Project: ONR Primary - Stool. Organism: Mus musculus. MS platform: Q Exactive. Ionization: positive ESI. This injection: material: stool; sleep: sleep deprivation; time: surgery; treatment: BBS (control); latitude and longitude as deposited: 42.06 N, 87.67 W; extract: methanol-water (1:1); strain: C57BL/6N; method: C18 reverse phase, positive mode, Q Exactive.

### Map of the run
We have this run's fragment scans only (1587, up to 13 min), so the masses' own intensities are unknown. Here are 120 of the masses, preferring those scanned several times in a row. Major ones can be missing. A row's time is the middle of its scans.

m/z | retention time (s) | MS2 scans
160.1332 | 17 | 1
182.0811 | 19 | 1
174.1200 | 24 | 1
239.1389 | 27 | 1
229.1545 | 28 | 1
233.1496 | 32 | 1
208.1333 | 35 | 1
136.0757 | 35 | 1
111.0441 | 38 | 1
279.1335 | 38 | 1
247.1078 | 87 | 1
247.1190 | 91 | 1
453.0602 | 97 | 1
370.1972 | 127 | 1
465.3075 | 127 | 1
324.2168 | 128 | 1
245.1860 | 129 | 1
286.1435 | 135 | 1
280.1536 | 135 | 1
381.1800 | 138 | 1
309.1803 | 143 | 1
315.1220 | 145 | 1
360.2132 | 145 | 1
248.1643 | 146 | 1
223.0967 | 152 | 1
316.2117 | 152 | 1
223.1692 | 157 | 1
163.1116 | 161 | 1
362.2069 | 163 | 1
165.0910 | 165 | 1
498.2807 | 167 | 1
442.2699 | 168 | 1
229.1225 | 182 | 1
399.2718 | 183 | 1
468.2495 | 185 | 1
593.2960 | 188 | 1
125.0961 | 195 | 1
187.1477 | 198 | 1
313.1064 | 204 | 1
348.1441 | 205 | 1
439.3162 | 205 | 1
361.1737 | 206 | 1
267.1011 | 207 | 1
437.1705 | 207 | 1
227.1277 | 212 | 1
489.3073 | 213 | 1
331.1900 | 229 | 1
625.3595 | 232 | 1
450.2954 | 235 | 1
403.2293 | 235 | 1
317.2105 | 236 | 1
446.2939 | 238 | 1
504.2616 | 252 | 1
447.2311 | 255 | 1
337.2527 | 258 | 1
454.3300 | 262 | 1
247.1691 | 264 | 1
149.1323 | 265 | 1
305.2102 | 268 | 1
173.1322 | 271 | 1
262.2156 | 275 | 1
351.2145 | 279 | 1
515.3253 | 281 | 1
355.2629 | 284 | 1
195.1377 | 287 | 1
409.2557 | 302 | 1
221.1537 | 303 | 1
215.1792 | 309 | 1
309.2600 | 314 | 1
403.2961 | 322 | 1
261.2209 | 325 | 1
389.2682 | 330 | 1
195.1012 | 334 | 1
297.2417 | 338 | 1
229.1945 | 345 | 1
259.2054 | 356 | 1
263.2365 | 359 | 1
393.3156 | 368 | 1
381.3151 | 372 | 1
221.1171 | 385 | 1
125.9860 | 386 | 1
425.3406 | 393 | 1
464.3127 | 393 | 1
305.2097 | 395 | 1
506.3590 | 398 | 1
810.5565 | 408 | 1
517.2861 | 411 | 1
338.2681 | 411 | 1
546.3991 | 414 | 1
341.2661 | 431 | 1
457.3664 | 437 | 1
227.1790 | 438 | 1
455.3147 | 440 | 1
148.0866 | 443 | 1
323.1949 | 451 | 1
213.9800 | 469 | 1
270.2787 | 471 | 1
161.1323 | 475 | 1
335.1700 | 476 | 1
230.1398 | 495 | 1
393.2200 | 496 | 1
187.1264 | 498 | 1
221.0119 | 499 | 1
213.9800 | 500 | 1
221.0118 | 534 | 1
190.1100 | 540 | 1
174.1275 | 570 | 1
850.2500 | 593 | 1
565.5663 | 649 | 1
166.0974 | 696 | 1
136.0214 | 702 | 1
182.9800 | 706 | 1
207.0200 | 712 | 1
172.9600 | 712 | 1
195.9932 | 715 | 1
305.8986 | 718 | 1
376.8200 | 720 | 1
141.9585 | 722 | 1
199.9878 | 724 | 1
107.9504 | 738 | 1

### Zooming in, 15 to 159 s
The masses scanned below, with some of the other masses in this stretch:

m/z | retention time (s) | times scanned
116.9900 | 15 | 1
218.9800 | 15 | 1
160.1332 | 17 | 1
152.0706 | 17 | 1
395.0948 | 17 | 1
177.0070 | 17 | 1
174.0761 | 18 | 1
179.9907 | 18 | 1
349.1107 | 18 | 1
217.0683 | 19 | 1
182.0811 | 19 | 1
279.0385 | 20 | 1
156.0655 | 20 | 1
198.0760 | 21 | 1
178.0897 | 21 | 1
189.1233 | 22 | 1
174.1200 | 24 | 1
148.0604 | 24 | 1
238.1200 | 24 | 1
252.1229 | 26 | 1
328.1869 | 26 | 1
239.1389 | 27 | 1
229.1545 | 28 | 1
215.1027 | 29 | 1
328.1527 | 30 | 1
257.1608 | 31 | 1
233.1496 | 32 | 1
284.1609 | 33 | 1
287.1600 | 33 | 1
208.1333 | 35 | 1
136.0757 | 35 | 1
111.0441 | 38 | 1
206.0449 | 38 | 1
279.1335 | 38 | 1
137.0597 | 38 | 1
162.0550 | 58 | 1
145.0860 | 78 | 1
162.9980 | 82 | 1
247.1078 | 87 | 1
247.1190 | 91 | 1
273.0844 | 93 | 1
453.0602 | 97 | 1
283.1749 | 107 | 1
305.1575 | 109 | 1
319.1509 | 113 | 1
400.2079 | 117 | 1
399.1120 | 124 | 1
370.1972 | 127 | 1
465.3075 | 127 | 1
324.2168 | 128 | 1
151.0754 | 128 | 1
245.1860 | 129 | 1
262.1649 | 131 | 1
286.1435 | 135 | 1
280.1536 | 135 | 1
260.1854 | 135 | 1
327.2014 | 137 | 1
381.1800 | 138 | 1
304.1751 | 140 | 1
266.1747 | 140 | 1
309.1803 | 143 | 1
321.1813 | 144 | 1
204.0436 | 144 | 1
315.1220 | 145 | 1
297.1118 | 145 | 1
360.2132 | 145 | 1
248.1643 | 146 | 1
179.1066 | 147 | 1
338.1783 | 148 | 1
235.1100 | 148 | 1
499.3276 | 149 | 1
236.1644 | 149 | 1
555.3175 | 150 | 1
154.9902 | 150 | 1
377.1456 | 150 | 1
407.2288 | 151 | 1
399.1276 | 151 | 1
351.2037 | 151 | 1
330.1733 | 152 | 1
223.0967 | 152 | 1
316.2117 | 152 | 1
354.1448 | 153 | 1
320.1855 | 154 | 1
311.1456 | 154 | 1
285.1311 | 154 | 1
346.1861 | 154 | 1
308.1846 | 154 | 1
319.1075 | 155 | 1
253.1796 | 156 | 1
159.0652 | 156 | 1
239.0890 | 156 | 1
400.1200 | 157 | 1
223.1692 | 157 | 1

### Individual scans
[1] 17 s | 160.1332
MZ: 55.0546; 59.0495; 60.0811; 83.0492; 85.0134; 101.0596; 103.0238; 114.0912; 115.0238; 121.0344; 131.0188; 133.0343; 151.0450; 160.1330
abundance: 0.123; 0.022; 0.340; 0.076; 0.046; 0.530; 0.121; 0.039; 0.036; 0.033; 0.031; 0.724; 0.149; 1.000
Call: Composition C8H18NO2+; not identified further. This scan alone may not settle the call. Estimated probability 0.98.
Peak assignments: m/z 160.1330 C8H18NO2+ (precursor); m/z 114.0912 C6H12NO+ (C2H6O lost); m/z 101.0596 C5H9O2+ (C3H9N lost); m/z 83.0492 C5H7O+; m/z 60.0811 C3H10N+; m/z 55.0546 C4H7+

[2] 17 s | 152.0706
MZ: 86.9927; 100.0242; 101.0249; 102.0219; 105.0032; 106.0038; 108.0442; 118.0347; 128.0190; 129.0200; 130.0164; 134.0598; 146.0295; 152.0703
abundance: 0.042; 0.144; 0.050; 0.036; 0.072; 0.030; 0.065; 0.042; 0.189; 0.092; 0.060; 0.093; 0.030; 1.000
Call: Composition C8H10NO2+; not identified further.

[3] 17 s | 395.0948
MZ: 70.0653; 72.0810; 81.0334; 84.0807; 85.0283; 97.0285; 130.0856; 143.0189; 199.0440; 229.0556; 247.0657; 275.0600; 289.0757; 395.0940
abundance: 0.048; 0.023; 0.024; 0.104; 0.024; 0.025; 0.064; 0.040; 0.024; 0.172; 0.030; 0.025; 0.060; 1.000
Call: Low-mass fragments fit 97.0285 C5H5O2+, 85.0283 C4H5O2+, 84.0807 C5H10N+, 81.0334 C5H5O+, 72.0810 C4H10N+, 70.0653 C4H8N+. No formula scored well. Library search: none.

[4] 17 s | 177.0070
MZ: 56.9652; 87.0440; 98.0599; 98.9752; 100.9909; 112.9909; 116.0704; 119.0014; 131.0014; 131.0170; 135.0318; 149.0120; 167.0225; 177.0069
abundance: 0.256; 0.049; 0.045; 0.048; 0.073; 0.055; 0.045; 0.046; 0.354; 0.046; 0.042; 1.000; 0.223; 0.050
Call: Likely calcium adduct ion: CaC4H9O5+. Estimated probability 0.83.

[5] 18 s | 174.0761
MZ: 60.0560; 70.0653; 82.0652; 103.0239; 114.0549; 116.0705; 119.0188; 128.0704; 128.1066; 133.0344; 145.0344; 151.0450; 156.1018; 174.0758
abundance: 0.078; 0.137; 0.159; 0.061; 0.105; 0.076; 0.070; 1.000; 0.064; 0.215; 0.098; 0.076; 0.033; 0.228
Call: C7H12NO4+; most likely C7H11NO4 as [M+H]+. No structure assigned. Estimated probability 0.87. Likely class: Carboxylic acids and derivatives. This scan alone may not settle the call.
Peak assignments: m/z 174.0758 C7H12NO4+ (precursor); m/z 128.0704 C6H10NO2+ (CH2O2 lost); m/z 116.0705 C5H10NO2+ (C2H2O2 lost); m/z 114.0549 C5H8NO2+ (C2H4O2 lost); m/z 82.0652 C5H8N+ (C2H4O4 lost); m/z 70.0653 C4H8N+
Possible structures for C7H11NO4 [M+H]+ (probability): 0.12 CC(=O)C(=O)NCCCC(=O)O (in silico); 0.05 2,6-Piperidinedicarboxylic acid, O=C(O)C1CCCC(C(=O)O)N1; 0.83 not listed

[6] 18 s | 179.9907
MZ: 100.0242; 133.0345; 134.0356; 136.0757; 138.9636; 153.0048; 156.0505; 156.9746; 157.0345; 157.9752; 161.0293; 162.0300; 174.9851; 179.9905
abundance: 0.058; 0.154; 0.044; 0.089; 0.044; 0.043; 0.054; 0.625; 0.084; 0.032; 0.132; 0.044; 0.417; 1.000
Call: No formula scored well. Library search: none.

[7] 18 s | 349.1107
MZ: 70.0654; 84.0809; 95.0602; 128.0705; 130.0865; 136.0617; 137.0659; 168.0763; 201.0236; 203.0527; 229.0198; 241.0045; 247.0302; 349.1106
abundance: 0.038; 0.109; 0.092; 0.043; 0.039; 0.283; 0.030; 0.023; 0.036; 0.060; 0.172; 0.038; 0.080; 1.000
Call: Precursor loses C6H10O4 to 203.0527. Low-mass fragments fit 168.0763 C7H10N3O2+, 136.0617 C5H6N5+, 130.0865 C6H12NO2+, 128.0705 C6H10NO2+, 95.0602 C5H7N2+, 84.0809 C5H10N+, 70.0654 C4H8N+. No formula scored well. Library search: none.

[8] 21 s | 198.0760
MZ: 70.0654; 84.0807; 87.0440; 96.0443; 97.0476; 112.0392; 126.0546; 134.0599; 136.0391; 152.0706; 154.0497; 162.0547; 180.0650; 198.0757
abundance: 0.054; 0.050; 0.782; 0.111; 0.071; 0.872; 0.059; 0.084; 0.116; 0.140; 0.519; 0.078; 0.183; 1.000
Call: Composition C9H12NO4+; not identified further. Estimated probability 0.99.
Peak assignments: m/z 198.0757 C9H12NO4+ (precursor); m/z 180.0650 C9H10NO3+ (H2O lost); m/z 162.0547 C9H8NO2+ (2 H2O lost); m/z 154.0497 C7H8NO3+ (C2H4O lost); m/z 152.0706 C8H10NO2+ (CH2O2 lost); m/z 136.0391 C7H6NO2+ (C2H6O2 lost); m/z 134.0599 C8H8NO+ (CH2O2 + H2O lost); m/z 126.0546 C6H8NO2+ (C3H4O2 lost); m/z 112.0392 C5H6NO2+ (C4H6O2 lost); m/z 96.0443 C5H6NO+; m/z 87.0440 C4H7O2+; m/z 84.0807 C5H10N+; m/z 70.0654 C4H8N+
Possible structures for C9H11NO4 [M+H]+ (probability): 0.37 CC(O)C1C(=O)N2C(C(=O)O)=CCC12; 0.63 not listed

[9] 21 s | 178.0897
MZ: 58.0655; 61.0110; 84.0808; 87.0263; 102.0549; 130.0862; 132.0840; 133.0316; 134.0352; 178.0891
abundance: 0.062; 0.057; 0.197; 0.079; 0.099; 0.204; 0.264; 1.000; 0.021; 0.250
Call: C7H16NO2S+; most likely C7H15NO2S as [M+H]+. No structure assigned. Estimated probability 1.00.
Peak assignments: m/z 178.0891 C7H16NO2S+ (precursor); m/z 133.0316 C5H9O2S+ (C2H7N lost); m/z 132.0840 C6H14NS+ (CH2O2 lost); m/z 130.0862 C6H12NO2+ (CH4S lost); m/z 102.0549 C4H8NO2+ (C3H8S lost); m/z 87.0263 C4H7S+ (C3H9NO2 lost); m/z 84.0808 C5H10N+ (C2H6O2S lost); m/z 61.0110 C2H5S+; m/z 58.0655 C3H8N+
Possible structures for C7H15NO2S [M+H]+ (probability): 0.35 2-(dimethylamino)-4-methylsulfanylbutanoic acid, CSCCC(C(=O)O)N(C)C; 0.06 2-(ethylamino)-4-methylsulfanylbutanoic acid, CCNC(CCSC)C(=O)O; 0.59 not listed

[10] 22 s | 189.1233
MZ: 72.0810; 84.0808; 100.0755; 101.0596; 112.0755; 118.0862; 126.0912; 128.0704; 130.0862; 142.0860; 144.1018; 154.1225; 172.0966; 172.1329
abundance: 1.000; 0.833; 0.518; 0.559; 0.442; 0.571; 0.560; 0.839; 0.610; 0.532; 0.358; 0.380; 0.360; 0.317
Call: C8H17N2O3+; most likely C8H16N2O3 as [M+H]+. No structure assigned. Estimated probability 0.71.
Peak assignments: m/z 172.0966 C8H14NO3+ (NH3 lost); m/z 144.1018 C7H14NO2+ (CH3NO lost); m/z 142.0860 C7H12NO2+ (CH5NO lost); m/z 130.0862 C6H12NO2+ (C2H5NO lost); m/z 128.0704 C6H10NO2+ (C2H7NO lost); m/z 126.0912 C7H12NO+ (CH5NO2 lost); m/z 118.0862 C5H12NO2+ (C3H5NO lost); m/z 112.0755 C6H10NO+ (C2H7NO2 lost); m/z 101.0596 C5H9O2+ (C3H8N2O lost); m/z 100.0755 C5H10NO+ (C3H7NO2 lost); m/z 84.0808 C5H10N+; m/z 72.0810 C4H10N+

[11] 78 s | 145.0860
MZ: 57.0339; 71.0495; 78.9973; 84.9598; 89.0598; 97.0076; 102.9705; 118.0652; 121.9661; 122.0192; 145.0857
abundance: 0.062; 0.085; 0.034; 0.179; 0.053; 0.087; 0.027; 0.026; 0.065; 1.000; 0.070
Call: Composition C7H13O3+; not identified further. Much of the strong signal is not assigned to this ion.

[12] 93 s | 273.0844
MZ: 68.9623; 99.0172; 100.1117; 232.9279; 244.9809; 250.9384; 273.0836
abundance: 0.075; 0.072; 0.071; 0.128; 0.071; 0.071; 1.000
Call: Ion formula probably C12H14N2NaO4+. This ion alone may not settle the call.

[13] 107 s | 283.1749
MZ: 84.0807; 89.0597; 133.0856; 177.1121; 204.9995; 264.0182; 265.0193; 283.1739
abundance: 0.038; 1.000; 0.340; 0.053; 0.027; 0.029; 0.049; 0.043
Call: Likely Hexaethylene glycol, OCCOCCOCCOCCOCCOCCO (C12H26O7, [M+H]+). Estimated probability 0.82. Likely class: Organooxygen compounds.
Peak assignments: m/z 283.1739 C12H27O7+ (precursor); m/z 177.1121 C8H17O4+; m/z 133.0856 C6H13O3+; m/z 89.0597 C4H9O2+
Possible structures for C12H26O7 [M+H]+ (probability): 0.82 Hexaethylene glycol, OCCOCCOCCOCCOCCOCCO; 0.18 not listed

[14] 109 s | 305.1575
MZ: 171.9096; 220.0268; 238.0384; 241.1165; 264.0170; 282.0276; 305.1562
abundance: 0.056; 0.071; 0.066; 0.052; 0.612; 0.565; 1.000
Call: Appears at about the same time as scan 13, and together they fit one molecule, C12H26O7, as [M+H]+ there and [M+Na]+ here. That would make the ion C12H26NaO7+.

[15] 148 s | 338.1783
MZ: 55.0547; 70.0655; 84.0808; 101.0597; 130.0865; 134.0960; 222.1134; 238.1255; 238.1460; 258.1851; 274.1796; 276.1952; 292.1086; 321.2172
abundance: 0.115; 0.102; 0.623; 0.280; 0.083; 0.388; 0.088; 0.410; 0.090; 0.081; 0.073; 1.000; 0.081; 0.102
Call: Ranked ion formulas (unconfirmed): C18H28NO3S+, score 0.79. The first would be C18H27NO3S as [M+H]+. Assuming C18H28NO3S+: assigned product ions: 276.1952 C17H26NO2+, 274.1796 C17H24NO2+, 258.1851 C17H24NO+, 238.1460 C10H24NO3S+, 238.1255 C13H20NOS+, 134.0960 C9H12N+, 130.0865 C6H12NO2+, 101.0597 C5H9O2+, 84.0808 C5H10N+, 70.0655 C4H8N+, 55.0547 C4H7+. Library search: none.

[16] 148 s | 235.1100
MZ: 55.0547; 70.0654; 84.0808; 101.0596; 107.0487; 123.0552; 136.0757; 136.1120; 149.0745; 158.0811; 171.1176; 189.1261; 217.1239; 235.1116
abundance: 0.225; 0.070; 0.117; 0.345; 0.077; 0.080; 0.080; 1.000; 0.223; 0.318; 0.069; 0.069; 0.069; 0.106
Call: Ion formula probably C9H19N2O3S+. Estimated probability 0.74.
Peak assignments: m/z 235.1116 C9H19N2O3S+ (precursor); m/z 158.0811 C7H12NO3+ (C2H7NS lost); m/z 149.0745 C5H13N2OS+ (C4H6O2 lost); m/z 136.1120 C9H14N+; m/z 136.0757 C8H10NO+; m/z 123.0552 C6H7N2O+; m/z 107.0487 C7H7O+; m/z 101.0596 C5H9O2+; m/z 84.0808 C5H10N+; m/z 70.0654 C4H8N+; m/z 55.0547 C4H7+

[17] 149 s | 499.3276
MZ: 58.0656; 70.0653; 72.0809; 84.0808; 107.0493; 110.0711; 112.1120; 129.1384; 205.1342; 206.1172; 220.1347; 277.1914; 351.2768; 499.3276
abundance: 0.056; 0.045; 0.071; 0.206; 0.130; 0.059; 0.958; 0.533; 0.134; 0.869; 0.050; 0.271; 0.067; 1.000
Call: [M+H]+ of C28H42N4O4; a weak lead is O=C(CCc1ccccc1O)NCCCNCCCCNCCCNC(=O)CCc1ccccc1O or something close to it. Estimated probability 0.51. Likely class: Phenols.
Peak assignments: m/z 499.3276 C28H43N4O4+ (precursor); m/z 277.1914 C16H25N2O2+; m/z 206.1172 C12H16NO2+; m/z 205.1342 C12H17N2O+; m/z 129.1384 C7H17N2+; m/z 112.1120 C7H14N+; m/z 110.0711 C5H8N3+; m/z 107.0493 C7H7O+; m/z 84.0808 C5H10N+; m/z 72.0809 C4H10N+; m/z 70.0653 C4H8N+; m/z 58.0656 C3H8N+
Possible structures for C28H42N4O4 [M+H]+ (probability): 0.17 O=C(CCc1ccccc1O)NCCCNCCCCNCCCNC(=O)CCc1ccccc1O; 0.07 NCCCNCCCCN(CCCNC(=O)CCc1ccc(O)cc1)C(=O)CCc1ccc(O)cc1 (in silico); 0.04 O=C(CCc1ccc(O)cc1)NCCCNCCCCNCCCNC(=O)CCc1ccc(O)cc1; 0.72 not listed

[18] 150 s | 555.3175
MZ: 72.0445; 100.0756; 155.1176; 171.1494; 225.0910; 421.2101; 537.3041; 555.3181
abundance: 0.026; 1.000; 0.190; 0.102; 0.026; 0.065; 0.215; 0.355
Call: Ion formula probably C30H43N4O6+. This scan alone may not settle the call. Estimated probability 0.69.
Peak assignments: m/z 555.3181 C30H43N4O6+ (precursor); m/z 421.2101 C25H29N2O4+; m/z 171.1494 C9H19N2O+; m/z 155.1176 C8H15N2O+; m/z 100.0756 C5H10NO+

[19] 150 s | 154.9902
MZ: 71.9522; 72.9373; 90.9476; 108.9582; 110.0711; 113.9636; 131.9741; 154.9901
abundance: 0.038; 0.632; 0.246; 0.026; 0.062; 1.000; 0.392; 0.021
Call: Likely inorganic or metal-containing ion. Estimated probability 0.80.

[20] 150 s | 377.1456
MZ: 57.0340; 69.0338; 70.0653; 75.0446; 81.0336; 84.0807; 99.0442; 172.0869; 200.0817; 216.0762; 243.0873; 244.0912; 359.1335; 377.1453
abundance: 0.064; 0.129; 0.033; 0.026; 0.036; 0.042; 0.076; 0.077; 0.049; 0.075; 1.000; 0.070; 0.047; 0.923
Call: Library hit: Riboflavin; C17H20N4O6; [M+H]+; Cc1cc2nc3c(=O)[nH]c(=O)nc-3n(CC(O)C(O)C(O)CO)c2cc1C. Class: Organoheterocyclic compounds / Pteridines and derivatives.
Peak assignments: m/z 377.1453 C17H21N4O6+ (precursor); m/z 359.1335 C17H19N4O5+ (H2O lost); m/z 243.0873 C12H11N4O2+; m/z 216.0762 C11H10N3O2+; m/z 200.0817 C11H10N3O+; m/z 172.0869 C10H10N3+; m/z 99.0442 C5H7O2+; m/z 81.0336 C5H5O+; m/z 75.0446 C3H7O2+; m/z 69.0338 C4H5O+; m/z 57.0340 C3H5O+

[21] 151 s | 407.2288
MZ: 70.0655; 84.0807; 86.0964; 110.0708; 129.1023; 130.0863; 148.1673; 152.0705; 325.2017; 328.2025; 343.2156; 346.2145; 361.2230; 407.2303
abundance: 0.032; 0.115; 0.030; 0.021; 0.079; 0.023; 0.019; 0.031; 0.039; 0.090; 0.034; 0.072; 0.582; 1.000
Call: Precursor loses CH2O2 to 361.2230. Low-mass fragments fit 152.0705 C8H10NO2+, 129.1023 C6H13N2O+, 86.0964 C5H12N+, 84.0807 C5H10N+, 70.0655 C4H8N+. Ranked ion formulas (unconfirmed): C20H31N4O5+, score 0.27. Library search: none.

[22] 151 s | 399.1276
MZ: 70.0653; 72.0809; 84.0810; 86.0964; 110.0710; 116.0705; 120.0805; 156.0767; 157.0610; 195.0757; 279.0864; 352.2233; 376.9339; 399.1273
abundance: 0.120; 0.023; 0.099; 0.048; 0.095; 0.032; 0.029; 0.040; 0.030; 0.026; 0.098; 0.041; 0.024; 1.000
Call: Comes out with scan 20, and the two masses fit one molecule, C17H20N4O6, as [M+H]+ there and [M+Na]+ here. Likely Riboflavin, Cc1cc2nc3c(=O)[nH]c(=O)nc-3n(CC(O)C(O)C(O)CO)c2cc1C (C17H20N4O6, [M+Na]+). Estimated probability 0.71.
Peak assignments: m/z 399.1273 C17H20N4NaO6+ (precursor); m/z 195.0757 C9H11N2O3+; m/z 157.0610 C6H9N2O3+; m/z 156.0767 C6H10N3O2+; m/z 120.0805 C8H10N+; m/z 116.0705 C5H10NO2+; m/z 110.0710 C5H8N3+; m/z 86.0964 C5H12N+; m/z 84.0810 C5H10N+; m/z 72.0809 C4H10N+; m/z 70.0653 C4H8N+
Possible structures for C17H20N4O6 [M+Na]+ (probability): 0.71 Riboflavin, Cc1cc2nc3c(=O)[nH]c(=O)nc-3n(CC(O)C(O)C(O)CO)c2cc1C; 0.29 not listed

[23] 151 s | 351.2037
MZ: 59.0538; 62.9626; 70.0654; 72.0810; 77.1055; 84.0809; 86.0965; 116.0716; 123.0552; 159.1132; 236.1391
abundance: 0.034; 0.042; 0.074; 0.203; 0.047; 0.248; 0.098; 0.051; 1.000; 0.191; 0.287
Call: Ion formula probably C17H27N4O4+. This scan alone may not settle the call. Estimated probability 0.76.
Peak assignments: m/z 236.1391 C12H18N3O2+; m/z 159.1132 C7H15N2O2+; m/z 123.0552 C6H7N2O+; m/z 86.0965 C5H12N+; m/z 84.0809 C5H10N+; m/z 72.0810 C4H10N+; m/z 70.0654 C4H8N+

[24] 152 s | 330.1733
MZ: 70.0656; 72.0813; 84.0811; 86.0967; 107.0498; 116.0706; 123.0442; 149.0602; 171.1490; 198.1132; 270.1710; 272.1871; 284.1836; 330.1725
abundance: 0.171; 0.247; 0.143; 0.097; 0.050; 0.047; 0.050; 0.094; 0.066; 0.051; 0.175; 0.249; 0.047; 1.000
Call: Low-mass fragments fit 123.0442 C7H7O2+, 116.0706 C5H10NO2+, 107.0498 C7H7O+, 86.0967 C5H12N+, 84.0811 C5H10N+, 72.0813 C4H10N+, 70.0656 C4H8N+. No formula scored well. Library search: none.

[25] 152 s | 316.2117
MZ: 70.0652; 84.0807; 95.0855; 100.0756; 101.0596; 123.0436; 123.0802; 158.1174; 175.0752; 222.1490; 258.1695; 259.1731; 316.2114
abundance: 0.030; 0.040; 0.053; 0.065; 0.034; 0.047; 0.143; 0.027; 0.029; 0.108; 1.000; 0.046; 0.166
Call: Ion formula probably C16H30NO5+. Estimated probability 0.66.
Peak assignments: m/z 316.2114 C16H30NO5+ (precursor); m/z 258.1695 C13H24NO4+ (C3H6O lost); m/z 222.1490 C13H20NO2+; m/z 123.0802 C8H11O+; m/z 123.0436 C7H7O2+; m/z 100.0756 C5H10NO+; m/z 95.0855 C7H11+

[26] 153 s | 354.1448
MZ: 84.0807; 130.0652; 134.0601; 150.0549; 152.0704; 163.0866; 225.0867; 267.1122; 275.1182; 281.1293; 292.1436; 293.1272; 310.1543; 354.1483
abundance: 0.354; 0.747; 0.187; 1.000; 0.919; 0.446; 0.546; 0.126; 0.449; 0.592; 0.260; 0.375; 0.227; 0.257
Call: C19H20N3O4+; most likely C19H19N3O4 as [M+H]+. No structure assigned. Estimated probability 0.86.
Peak assignments: m/z 354.1483 C19H20N3O4+ (precursor); m/z 310.1543 C18H20N3O2+ (CO2 lost); m/z 293.1272 C18H17N2O2+ (CH3NO2 lost); m/z 292.1436 C18H18N3O+ (CH2O3 lost); m/z 281.1293 C17H17N2O2+ (C2H3NO2 lost); m/z 275.1182 C18H15N2O+ (CH5NO3 lost); m/z 267.1122 C16H15N2O2+ (C3H5NO2 lost); m/z 225.0867 C10H13N2O4+; m/z 163.0866 C9H11N2O+; m/z 152.0704 C8H10NO2+; m/z 150.0549 C8H8NO2+; m/z 134.0601 C8H8NO+; m/z 130.0652 C9H8N+; m/z 84.0807 C5H10N+
Possible structures for C19H19N3O4 [M+H]+ (probability): 0.46 Cc1ncc(CO)c(C2NC(C(=O)O)Cc3c2[nH]c2ccccc32)c1O; 0.09 Cc1ncc(CO)c(C=NC(Cc2c[nH]c3ccccc23)C(=O)O)c1O; 0.03 O=C(O)C1=CC(=CC=NC(Cc2c[nH]c3ccccc23)C(=O)O)CCN1; 0.42 not listed

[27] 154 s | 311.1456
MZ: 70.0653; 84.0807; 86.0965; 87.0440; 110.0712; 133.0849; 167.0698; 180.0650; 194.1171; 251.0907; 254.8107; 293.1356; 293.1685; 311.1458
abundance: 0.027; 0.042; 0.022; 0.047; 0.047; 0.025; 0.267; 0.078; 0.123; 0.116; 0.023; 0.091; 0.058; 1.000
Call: Precursor loses H2O to 293.1356. Ranked ion formulas (unconfirmed): C12H19N6O4+, score 0.81. The first would be C12H18N6O4 as [M+H]+. Assuming C12H19N6O4+: assigned ions: 293.1356 C12H17N6O3+, 180.0650 C9H10NO3+, 133.0849 C6H13O3+, 110.0712 C5H8N3+, 87.0440 C4H7O2+, 86.0965 C5H12N+, 84.0807 C5H10N+, 70.0653 C4H8N+. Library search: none.

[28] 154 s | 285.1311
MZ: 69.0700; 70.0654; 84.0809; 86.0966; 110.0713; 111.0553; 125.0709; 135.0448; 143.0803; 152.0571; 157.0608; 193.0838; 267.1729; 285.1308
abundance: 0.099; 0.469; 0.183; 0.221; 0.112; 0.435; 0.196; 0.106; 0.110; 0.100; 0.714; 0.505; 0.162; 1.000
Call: Low-mass fragments fit 125.0709 C6H9N2O+, 111.0553 C5H7N2O+, 110.0713 C5H8N3+, 86.0966 C5H12N+, 84.0809 C5H10N+, 70.0654 C4H8N+, 69.0700 C5H9+. No formula scored well. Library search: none.

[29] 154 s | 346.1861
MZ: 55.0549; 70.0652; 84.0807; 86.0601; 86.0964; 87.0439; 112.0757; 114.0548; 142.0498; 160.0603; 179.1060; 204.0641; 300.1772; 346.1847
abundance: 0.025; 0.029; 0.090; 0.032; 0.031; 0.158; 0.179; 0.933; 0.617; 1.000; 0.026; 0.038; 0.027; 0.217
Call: Low-mass fragments fit 142.0498 C6H8NO3+, 114.0548 C5H8NO2+, 112.0757 C6H10NO+, 87.0439 C4H7O2+, 84.0807 C5H10N+. No formula scored well. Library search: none.

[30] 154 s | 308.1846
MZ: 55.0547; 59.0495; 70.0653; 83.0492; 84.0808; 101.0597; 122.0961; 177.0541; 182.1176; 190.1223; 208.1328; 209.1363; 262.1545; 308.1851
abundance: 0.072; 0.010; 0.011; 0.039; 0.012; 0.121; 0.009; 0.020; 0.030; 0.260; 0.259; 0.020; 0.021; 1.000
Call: Ion formula probably C17H26NO4+. Estimated probability 0.77.
Peak assignments: m/z 308.1851 C17H26NO4+ (precursor); m/z 208.1328 C12H18NO2+; m/z 190.1223 C12H16NO+; m/z 182.1176 C10H16NO2+; m/z 177.0541 C10H9O3+; m/z 101.0597 C5H9O2+; m/z 84.0808 C5H10N+; m/z 83.0492 C5H7O+; m/z 70.0653 C4H8N+; m/z 55.0547 C4H7+

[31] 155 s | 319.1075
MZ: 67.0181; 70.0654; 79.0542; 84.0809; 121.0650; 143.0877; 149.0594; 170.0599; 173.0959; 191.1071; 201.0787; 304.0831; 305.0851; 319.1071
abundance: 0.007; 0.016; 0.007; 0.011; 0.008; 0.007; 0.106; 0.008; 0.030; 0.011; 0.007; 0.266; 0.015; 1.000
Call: Ion formula probably C19H15N2O3+. Estimated probability 0.51.
Peak assignments: m/z 319.1071 C19H15N2O3+ (precursor); m/z 304.0831 C18H12N2O3+•; m/z 149.0594 C9H9O2+

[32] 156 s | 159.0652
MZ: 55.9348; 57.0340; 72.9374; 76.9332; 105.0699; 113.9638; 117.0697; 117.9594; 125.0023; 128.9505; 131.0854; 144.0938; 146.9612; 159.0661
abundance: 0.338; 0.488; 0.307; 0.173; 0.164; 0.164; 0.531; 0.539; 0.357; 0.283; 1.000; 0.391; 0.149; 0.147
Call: Low-mass fragments fit 105.0699 C8H9+, 57.0340 C3H5O+. No formula scored well. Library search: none.

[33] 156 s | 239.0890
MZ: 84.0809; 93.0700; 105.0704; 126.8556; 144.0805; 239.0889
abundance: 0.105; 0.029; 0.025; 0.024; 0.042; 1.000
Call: Low-mass fragments fit 144.0805 C10H10N+, 93.0700 C7H9+, 84.0809 C5H10N+. No formula scored well. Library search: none.

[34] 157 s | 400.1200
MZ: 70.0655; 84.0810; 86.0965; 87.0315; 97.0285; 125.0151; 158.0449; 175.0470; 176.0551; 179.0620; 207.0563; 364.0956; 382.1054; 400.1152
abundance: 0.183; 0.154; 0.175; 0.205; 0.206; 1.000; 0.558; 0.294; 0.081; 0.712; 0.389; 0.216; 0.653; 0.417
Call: Ion formula probably C15H23NNaO10+. This ion alone may not settle the call.

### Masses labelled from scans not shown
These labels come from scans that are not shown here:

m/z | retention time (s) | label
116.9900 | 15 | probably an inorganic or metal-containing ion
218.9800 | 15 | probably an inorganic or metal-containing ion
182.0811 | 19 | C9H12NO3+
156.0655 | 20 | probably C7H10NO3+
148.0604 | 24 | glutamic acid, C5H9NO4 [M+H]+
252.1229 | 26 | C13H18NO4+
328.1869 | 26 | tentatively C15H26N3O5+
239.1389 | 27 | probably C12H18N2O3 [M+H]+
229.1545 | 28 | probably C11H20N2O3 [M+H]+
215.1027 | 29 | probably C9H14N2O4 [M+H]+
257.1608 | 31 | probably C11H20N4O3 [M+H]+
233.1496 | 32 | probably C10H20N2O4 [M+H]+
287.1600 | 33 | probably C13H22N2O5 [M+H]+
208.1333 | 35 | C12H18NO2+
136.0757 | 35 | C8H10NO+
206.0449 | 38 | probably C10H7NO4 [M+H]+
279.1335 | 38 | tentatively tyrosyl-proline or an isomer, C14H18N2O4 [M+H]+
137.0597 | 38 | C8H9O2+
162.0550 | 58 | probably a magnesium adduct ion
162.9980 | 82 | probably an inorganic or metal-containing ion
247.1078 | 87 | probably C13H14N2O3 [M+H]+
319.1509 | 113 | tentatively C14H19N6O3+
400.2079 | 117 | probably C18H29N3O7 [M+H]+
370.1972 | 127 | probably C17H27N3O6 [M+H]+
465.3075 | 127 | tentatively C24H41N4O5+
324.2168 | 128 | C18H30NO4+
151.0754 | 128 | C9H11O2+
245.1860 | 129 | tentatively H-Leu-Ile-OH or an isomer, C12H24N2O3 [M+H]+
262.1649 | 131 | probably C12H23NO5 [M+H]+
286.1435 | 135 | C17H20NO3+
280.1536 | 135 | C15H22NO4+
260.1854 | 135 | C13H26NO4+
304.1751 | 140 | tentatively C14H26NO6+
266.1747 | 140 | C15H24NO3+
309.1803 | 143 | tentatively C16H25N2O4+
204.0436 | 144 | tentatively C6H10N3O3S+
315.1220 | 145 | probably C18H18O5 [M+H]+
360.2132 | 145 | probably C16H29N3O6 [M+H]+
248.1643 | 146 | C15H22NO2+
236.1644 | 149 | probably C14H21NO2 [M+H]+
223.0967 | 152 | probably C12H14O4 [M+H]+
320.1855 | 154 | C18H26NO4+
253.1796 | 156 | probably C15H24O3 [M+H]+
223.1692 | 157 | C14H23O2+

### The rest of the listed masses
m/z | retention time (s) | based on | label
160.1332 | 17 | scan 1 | probably C8H18NO2+
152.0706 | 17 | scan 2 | probably C8H10NO2+
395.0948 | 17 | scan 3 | no label
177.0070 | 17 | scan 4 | probably a calcium adduct ion
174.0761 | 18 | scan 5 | probably C7H11NO4 [M+H]+
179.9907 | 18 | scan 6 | no label
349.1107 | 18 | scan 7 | no label
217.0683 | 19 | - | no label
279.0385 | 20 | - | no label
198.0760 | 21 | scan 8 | C9H12NO4+
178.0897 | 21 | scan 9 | probably C7H15NO2S [M+H]+
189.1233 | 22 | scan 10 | probably C8H16N2O3 [M+H]+
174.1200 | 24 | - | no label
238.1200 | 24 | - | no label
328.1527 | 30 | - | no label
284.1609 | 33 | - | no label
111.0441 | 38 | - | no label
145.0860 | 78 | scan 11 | probably C7H13O3+ (the spectrum may be mixed)
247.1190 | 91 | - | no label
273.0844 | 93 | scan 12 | tentatively C12H14N2NaO4+
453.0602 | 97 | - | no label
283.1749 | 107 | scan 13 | likely Hexaethylene glycol, C12H26O7 [M+H]+, usually a lab contaminant
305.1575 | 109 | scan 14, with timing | probably [M+Na]+ of the molecule that gives 283.1749 (likely Hexaethylene glycol), usually a lab contaminant
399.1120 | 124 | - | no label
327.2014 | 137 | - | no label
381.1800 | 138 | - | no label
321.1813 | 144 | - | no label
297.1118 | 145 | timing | probably [M+H-H2O]+ of the molecule that gives 315.1220 (C18H18O5)
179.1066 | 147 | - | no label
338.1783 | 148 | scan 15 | no label
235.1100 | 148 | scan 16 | tentatively C9H19N2O3S+
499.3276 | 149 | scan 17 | tentatively O=C(CCc1ccccc1O)NCCCNCCCCNCCCNC(=O)CCc1ccccc1O or an isomer, C28H42N4O4 [M+H]+
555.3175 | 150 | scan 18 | tentatively C30H43N4O6+
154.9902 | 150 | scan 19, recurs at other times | probably an inorganic or metal-containing ion (perhaps background, or a peak's tail)
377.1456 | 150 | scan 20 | putatively Riboflavin, C17H20N4O6 [M+H]+
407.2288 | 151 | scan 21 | no label
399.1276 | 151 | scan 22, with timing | probably [M+Na]+ of the molecule that gives 377.1456 (putatively Riboflavin)
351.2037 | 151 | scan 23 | tentatively C17H27N4O4+
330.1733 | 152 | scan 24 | no label
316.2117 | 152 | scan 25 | tentatively C16H30NO5+
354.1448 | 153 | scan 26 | probably C19H19N3O4 [M+H]+
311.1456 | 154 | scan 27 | no label
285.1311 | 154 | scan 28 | no label
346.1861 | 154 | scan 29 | no label
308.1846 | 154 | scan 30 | tentatively C17H26NO4+
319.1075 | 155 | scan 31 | tentatively C19H15N2O3+
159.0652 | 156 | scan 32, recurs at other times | no label (perhaps background, or a peak's tail)
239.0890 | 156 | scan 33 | no label
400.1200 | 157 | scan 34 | tentatively C15H23NNaO10+

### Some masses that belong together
- At 107 s, 2 masses probably come from one molecule, likely Hexaethylene glycol (C12H26O7), usually a lab contaminant: 283.1749 [M+H]+ and 305.1575 [M+Na]+.
- At 145 s, 2 masses probably come from one molecule, C18H18O5: 315.1220 [M+H]+ and 297.1118 [M+H-H2O]+.
- At 150 s, 2 masses probably come from one molecule, putatively Riboflavin (C17H20N4O6): 377.1456 [M+H]+ and 399.1276 [M+Na]+.